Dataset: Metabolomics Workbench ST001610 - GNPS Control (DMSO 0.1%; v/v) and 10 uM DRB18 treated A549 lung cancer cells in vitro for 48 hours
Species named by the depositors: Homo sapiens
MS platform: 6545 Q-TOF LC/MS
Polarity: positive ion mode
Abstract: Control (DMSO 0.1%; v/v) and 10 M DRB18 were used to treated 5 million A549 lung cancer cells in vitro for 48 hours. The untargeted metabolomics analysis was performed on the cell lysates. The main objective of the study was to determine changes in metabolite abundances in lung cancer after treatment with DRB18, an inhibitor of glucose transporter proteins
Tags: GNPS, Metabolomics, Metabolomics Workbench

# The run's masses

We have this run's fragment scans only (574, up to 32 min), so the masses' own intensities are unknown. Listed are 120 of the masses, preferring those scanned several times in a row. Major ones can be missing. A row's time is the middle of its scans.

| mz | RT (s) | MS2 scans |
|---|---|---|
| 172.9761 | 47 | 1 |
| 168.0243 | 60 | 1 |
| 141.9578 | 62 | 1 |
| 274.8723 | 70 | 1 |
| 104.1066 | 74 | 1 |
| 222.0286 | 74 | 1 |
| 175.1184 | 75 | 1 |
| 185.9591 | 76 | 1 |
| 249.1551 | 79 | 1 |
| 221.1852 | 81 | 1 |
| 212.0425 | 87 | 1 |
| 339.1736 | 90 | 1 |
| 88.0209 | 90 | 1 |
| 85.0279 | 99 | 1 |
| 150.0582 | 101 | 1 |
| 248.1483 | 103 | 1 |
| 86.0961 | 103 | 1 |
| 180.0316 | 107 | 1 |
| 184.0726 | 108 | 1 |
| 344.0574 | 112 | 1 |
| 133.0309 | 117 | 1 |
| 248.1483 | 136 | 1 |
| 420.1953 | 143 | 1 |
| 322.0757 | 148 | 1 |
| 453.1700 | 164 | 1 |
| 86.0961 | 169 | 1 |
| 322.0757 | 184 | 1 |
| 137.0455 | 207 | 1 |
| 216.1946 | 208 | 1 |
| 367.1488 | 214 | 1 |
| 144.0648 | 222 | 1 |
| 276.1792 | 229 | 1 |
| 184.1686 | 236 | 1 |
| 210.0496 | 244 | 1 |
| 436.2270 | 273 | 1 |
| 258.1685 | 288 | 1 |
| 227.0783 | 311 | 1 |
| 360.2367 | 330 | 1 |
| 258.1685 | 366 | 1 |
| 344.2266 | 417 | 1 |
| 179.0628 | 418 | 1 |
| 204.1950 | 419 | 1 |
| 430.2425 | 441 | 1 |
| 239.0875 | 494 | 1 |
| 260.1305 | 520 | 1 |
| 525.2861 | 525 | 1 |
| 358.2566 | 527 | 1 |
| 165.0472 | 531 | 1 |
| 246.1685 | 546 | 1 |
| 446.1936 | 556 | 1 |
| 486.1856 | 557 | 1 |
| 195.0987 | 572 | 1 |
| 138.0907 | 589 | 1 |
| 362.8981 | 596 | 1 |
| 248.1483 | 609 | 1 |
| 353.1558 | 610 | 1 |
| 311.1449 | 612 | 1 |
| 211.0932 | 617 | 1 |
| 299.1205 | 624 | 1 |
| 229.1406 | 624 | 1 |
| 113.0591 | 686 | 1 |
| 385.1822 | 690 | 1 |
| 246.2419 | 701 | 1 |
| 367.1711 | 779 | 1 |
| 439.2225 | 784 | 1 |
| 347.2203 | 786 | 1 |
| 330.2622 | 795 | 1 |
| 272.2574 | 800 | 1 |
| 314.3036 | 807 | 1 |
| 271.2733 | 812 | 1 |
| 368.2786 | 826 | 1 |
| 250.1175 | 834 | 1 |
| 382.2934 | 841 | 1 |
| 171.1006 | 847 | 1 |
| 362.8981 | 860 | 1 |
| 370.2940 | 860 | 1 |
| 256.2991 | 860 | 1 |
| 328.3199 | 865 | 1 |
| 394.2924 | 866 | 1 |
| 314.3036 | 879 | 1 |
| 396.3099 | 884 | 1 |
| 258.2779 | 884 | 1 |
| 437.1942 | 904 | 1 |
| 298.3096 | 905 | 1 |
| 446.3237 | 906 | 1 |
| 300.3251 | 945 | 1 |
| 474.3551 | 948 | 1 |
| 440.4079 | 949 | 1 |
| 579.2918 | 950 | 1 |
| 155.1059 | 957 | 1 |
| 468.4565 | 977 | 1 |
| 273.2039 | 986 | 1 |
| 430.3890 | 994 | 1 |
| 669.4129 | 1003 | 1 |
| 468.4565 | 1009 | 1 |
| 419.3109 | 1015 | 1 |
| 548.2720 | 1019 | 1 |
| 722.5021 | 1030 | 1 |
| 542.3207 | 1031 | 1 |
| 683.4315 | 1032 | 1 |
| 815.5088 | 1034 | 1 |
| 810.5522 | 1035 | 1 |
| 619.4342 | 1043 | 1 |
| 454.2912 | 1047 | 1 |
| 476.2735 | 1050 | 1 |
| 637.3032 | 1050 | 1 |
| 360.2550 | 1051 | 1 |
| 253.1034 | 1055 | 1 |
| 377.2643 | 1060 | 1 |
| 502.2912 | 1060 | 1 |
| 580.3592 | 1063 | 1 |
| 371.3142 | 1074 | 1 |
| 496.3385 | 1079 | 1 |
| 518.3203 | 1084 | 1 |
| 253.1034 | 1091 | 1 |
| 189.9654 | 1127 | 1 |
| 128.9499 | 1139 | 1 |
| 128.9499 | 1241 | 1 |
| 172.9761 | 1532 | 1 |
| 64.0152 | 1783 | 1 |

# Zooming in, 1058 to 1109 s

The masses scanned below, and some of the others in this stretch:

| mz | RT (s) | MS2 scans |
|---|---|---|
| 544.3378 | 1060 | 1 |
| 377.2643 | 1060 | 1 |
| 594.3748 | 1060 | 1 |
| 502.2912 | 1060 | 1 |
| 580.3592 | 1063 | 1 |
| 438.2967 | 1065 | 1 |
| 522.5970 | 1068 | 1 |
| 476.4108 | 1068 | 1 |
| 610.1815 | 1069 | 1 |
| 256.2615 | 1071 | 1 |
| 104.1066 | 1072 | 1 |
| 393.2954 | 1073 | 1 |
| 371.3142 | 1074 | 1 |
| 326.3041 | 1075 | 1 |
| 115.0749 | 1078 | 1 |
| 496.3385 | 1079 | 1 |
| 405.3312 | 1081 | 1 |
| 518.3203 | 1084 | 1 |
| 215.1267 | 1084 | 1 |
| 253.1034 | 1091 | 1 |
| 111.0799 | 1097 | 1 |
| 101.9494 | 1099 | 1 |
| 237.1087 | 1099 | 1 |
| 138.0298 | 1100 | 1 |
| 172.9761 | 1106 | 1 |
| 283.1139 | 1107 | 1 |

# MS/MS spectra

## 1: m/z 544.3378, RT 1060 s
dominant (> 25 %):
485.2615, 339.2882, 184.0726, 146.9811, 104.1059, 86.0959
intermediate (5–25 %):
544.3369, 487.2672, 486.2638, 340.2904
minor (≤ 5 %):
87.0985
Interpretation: Assigned product ions: 485.2615 C23H43NaO7P+, 146.9811 C2H5NaO4P+, 104.1059 C5H14NO+, 86.0959 C5H12N+. Ion C26H52NNaO7P+, likely [M+Na]+ of C26H52NO7P; structure open. Class: Glycerophospholipids.

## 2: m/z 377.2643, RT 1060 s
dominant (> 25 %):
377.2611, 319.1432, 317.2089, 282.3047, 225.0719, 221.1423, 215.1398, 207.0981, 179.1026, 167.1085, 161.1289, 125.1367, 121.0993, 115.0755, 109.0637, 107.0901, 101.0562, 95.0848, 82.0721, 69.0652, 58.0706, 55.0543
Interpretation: By mass alone: 55.0543 C4H7+.

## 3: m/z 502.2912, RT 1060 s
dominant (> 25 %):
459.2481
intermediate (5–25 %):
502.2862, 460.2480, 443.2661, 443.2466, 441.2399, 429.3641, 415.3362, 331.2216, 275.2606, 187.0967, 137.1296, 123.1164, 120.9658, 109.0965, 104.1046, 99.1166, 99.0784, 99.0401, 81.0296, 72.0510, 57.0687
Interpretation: Peaks explained: 459.2481 C21H41NaO7P+, 441.2399 C21H39NaO6P+, 123.1164 C9H15+, 57.0687 C4H9+. Probably LPE 18:1, C23H46NO7P, as [M+Na]+.

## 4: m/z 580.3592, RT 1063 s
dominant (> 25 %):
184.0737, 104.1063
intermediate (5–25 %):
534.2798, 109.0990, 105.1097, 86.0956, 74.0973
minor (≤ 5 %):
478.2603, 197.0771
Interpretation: Peaks explained: 184.0737 C5H15NO4P+, 104.1063 C5H14NO+, 86.0956 C5H12N+, 74.0973 C4H12N+. Ion formula probably C28H55NO9P+. Class: Glycerophospholipids.

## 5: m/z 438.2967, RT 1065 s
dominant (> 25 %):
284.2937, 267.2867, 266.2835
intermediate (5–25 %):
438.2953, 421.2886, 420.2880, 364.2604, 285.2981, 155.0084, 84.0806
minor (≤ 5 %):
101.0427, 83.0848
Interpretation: Assigned ions: 420.2880 C21H43NO5P+, 284.2937 C18H38NO+, 266.2835 C18H36N+. Ion C21H45NO6P+, likely [M+H]+ of C21H44NO6P; structure open. Class: Glycerophospholipids.

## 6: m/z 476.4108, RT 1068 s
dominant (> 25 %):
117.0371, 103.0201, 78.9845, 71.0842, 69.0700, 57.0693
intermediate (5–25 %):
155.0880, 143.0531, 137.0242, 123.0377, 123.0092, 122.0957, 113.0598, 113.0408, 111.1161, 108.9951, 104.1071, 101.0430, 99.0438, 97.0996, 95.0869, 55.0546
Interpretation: By mass alone: 111.1161 C8H15+, 104.1071 C5H14NO+, 69.0700 C5H9+, 57.0693 C4H9+, 55.0546 C4H7+. Ranked ion formulas (unconfirmed): C27H58NO3S+, score 0.13.

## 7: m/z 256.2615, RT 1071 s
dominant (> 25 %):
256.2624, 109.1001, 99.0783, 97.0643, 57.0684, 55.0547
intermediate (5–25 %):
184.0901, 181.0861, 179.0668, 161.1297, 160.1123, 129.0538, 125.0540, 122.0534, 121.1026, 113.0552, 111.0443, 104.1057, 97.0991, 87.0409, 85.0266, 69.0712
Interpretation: By mass alone: 104.1057 C5H14NO+, 55.0547 C4H7+. Commonly read as 104.1057 (choline), though other structures fit.

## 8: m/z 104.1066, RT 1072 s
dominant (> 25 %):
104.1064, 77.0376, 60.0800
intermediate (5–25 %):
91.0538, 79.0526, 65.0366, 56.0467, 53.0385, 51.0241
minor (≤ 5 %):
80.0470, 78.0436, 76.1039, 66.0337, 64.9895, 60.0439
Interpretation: Peaks explained: 60.0800 C3H10N+, 53.0385 C4H5+. Tentatively Choline, C[N+](C)(C)CCO or a related isomer (C5H14NO, [M]+).

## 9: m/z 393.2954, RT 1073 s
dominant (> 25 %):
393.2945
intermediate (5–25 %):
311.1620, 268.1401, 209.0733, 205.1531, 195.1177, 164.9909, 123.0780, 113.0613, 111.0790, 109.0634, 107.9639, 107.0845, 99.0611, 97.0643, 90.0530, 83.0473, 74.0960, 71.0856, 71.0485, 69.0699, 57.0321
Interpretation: Ion formula probably C22H42NaO4+. This ion alone may not settle the call.

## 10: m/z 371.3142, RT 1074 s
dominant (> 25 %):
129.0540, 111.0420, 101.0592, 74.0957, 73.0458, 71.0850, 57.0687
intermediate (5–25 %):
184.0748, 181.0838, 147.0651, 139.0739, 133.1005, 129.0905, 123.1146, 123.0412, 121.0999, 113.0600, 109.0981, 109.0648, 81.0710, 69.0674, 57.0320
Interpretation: Fragment formulas: 129.0540 C6H9O3+, 101.0592 C5H9O2+, 71.0850 C5H11+, 57.0687 C4H9+. Ion formula probably C22H43O4+.

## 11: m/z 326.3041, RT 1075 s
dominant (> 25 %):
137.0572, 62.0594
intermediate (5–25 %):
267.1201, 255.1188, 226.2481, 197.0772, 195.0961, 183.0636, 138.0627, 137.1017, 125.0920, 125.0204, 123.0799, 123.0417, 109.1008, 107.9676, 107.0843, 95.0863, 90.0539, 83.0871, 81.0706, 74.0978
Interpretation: Fragment formulas: 123.0799 C8H11O+, 109.1008 C8H13+, 95.0863 C7H11+, 90.0539 C3H8NO2+, 81.0706 C6H9+, 62.0594 C2H8NO+. Level 3: NAE 18:1 | C20H39NO2 | [M+H]+.

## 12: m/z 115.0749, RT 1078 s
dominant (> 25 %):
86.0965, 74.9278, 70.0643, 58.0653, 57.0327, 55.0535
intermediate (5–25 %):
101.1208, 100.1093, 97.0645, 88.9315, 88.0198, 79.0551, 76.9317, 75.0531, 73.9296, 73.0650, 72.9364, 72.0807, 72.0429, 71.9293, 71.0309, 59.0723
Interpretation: Neutral losses: H2O to 97.0645, 2 H2O to 79.0551, C2H2O to 73.0650, C2H4O2 to 55.0535. By mass alone: 70.0643 C4H8N+, 58.0653 C3H8N+, 57.0327 C3H5O+, 55.0535 C4H7+. Commonly read as 70.0643 (proline immonium), though other structures fit.

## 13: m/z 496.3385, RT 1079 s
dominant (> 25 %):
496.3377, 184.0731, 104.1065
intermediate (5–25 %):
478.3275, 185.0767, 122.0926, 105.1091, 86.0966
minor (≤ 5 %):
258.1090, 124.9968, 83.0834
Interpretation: Peaks explained: 478.3275 C24H49NO6P+, 184.0731 C5H15NO4P+, 104.1065 C5H14NO+, 86.0966 C5H12N+. Fragments are those of a lysophosphatidylcholine. Mass fits LPC 16:0, C24H50NO7P, as [M+H]+.

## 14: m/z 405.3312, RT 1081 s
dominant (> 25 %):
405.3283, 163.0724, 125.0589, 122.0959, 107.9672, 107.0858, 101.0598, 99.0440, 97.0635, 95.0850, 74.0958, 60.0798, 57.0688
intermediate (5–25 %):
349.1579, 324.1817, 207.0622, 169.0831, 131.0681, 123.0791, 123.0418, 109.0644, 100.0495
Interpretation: By mass alone: 122.0959 C8H12N+, 107.0858 C8H11+, 95.0850 C7H11+, 74.0958 C4H12N+, 60.0798 C3H10N+.

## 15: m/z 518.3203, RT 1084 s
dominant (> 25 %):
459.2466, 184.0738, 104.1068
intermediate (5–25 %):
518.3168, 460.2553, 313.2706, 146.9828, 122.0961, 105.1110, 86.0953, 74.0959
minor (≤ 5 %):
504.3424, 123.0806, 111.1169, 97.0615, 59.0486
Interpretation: Comes out with scan 13, and together they fit one molecule, C24H50NO7P, as [M+H]+ there and [M+Na]+ here. Peaks explained: 459.2466 C21H41NaO7P+, 104.1068 C5H14NO+. Tentative: LPC 16:0 (C24H50NO7P, [M+Na]+). Compound class: lysophosphatidylcholine.

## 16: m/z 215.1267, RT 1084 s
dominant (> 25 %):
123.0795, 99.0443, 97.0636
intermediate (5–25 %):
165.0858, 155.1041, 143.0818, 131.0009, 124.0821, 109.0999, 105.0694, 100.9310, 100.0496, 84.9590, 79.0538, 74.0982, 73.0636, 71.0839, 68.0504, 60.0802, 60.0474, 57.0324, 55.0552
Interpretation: Assigned ions: 123.0795 C8H11O+, 97.0636 C6H9O+. Ion C11H19O4+, likely [M+H]+ of C11H18O4; structure open.

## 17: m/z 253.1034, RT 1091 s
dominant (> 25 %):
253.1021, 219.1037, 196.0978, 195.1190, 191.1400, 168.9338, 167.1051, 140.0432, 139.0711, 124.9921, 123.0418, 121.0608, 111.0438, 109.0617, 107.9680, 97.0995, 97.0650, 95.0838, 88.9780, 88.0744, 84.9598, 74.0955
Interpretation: Neutral losses: C5H8O4 to 121.0608. By mass alone: 88.0744 C4H10NO+, 74.0955 C4H12N+.

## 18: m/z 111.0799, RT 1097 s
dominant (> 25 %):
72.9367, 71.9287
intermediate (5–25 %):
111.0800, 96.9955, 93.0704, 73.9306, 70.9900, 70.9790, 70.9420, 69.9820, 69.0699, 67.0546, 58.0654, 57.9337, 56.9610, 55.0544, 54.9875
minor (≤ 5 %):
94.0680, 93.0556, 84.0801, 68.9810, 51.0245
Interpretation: Neutral losses: H2O to 93.0704. Assigned ions: 93.0704 C7H9+, 69.0699 C5H9+, 67.0546 C5H7+, 55.0544 C4H7+. Ion C7H11O+, likely [M+H]+ of C7H10O; structure open. Some main peaks are unassigned, so the spectrum may be mixed.

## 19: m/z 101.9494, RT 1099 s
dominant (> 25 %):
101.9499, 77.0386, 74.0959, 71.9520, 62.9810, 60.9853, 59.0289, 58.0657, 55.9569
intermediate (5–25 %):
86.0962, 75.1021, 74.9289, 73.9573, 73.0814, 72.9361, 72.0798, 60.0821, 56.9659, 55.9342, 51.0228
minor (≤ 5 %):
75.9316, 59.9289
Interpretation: Reads as inorganic or metal-containing ion.

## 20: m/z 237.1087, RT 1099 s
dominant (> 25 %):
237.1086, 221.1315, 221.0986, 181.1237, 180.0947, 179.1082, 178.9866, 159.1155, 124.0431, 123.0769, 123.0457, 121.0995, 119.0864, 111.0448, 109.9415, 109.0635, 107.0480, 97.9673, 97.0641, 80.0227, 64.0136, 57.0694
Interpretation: Fragment formulas: 111.0448 C6H7O2+, 57.0694 C4H9+. Ion formula probably C11H18NaO4+. Some main peaks are unassigned, so the spectrum may be mixed.

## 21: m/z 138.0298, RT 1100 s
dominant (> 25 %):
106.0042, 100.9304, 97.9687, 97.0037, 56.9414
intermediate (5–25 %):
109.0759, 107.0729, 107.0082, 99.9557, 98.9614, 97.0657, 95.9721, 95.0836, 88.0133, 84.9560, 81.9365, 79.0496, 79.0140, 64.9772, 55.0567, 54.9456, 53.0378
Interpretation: Reads as inorganic or metal-containing ion.

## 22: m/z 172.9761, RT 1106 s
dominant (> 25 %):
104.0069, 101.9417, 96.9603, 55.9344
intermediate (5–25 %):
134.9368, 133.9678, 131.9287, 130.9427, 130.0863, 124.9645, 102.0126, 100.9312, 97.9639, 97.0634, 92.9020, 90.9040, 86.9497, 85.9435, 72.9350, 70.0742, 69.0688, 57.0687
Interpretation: Unassigned.

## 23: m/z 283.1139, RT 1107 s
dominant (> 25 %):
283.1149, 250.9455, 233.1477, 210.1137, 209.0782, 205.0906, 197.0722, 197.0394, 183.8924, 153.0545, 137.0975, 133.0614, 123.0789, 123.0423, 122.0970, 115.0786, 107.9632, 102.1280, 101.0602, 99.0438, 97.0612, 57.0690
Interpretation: By mass alone: 122.0970 C8H12N+, 101.0602 C5H9O2+, 57.0690 C4H9+.

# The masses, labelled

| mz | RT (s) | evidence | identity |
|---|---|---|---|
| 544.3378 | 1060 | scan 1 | probably C26H52NO7P [M+Na]+ |
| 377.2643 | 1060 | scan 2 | unknown |
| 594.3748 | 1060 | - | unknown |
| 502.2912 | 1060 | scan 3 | likely LPE 18:1, C23H46NO7P [M+Na]+ |
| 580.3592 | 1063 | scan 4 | tentatively C28H55NO9P+ |
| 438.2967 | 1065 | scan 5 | probably C21H44NO6P [M+H]+ |
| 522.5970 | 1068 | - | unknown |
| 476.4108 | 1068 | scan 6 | unknown |
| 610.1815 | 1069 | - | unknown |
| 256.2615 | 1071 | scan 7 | unknown |
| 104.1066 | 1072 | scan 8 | tentatively Choline or an isomer, C5H14NO [M]+ |
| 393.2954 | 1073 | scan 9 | tentatively C22H42NaO4+ |
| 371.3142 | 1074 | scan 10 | tentatively C22H43O4+ |
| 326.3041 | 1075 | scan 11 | NAE 18:1, C20H39NO2 [M+H]+ |
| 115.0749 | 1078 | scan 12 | unknown |
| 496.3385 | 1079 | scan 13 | LPC 16:0, C24H50NO7P [M+H]+ |
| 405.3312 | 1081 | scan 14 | unknown |
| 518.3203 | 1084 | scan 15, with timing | probably [M+Na]+ of the molecule that gives 496.3385 (LPC 16:0) |
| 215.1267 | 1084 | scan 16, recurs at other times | probably C11H18O4 [M+H]+ (perhaps background, or a peak's tail) |
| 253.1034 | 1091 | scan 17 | unknown |
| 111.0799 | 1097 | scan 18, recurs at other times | probably C7H10O [M+H]+ (the spectrum may be mixed) (perhaps background, or a peak's tail) |
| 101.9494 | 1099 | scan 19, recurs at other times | probably an inorganic or metal-containing ion (perhaps background, or a peak's tail) |
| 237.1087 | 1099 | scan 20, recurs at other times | tentatively C11H18NaO4+ (the spectrum may be mixed) (perhaps background, or a peak's tail) |
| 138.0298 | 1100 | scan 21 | probably an inorganic or metal-containing ion |
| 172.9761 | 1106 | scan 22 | unknown |
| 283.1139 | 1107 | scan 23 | unknown |

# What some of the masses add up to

- At 1079 s, 2 masses probably come from one molecule, LPC 16:0 (C24H50NO7P): 496.3385 [M+H]+ and 518.3203 [M+Na]+.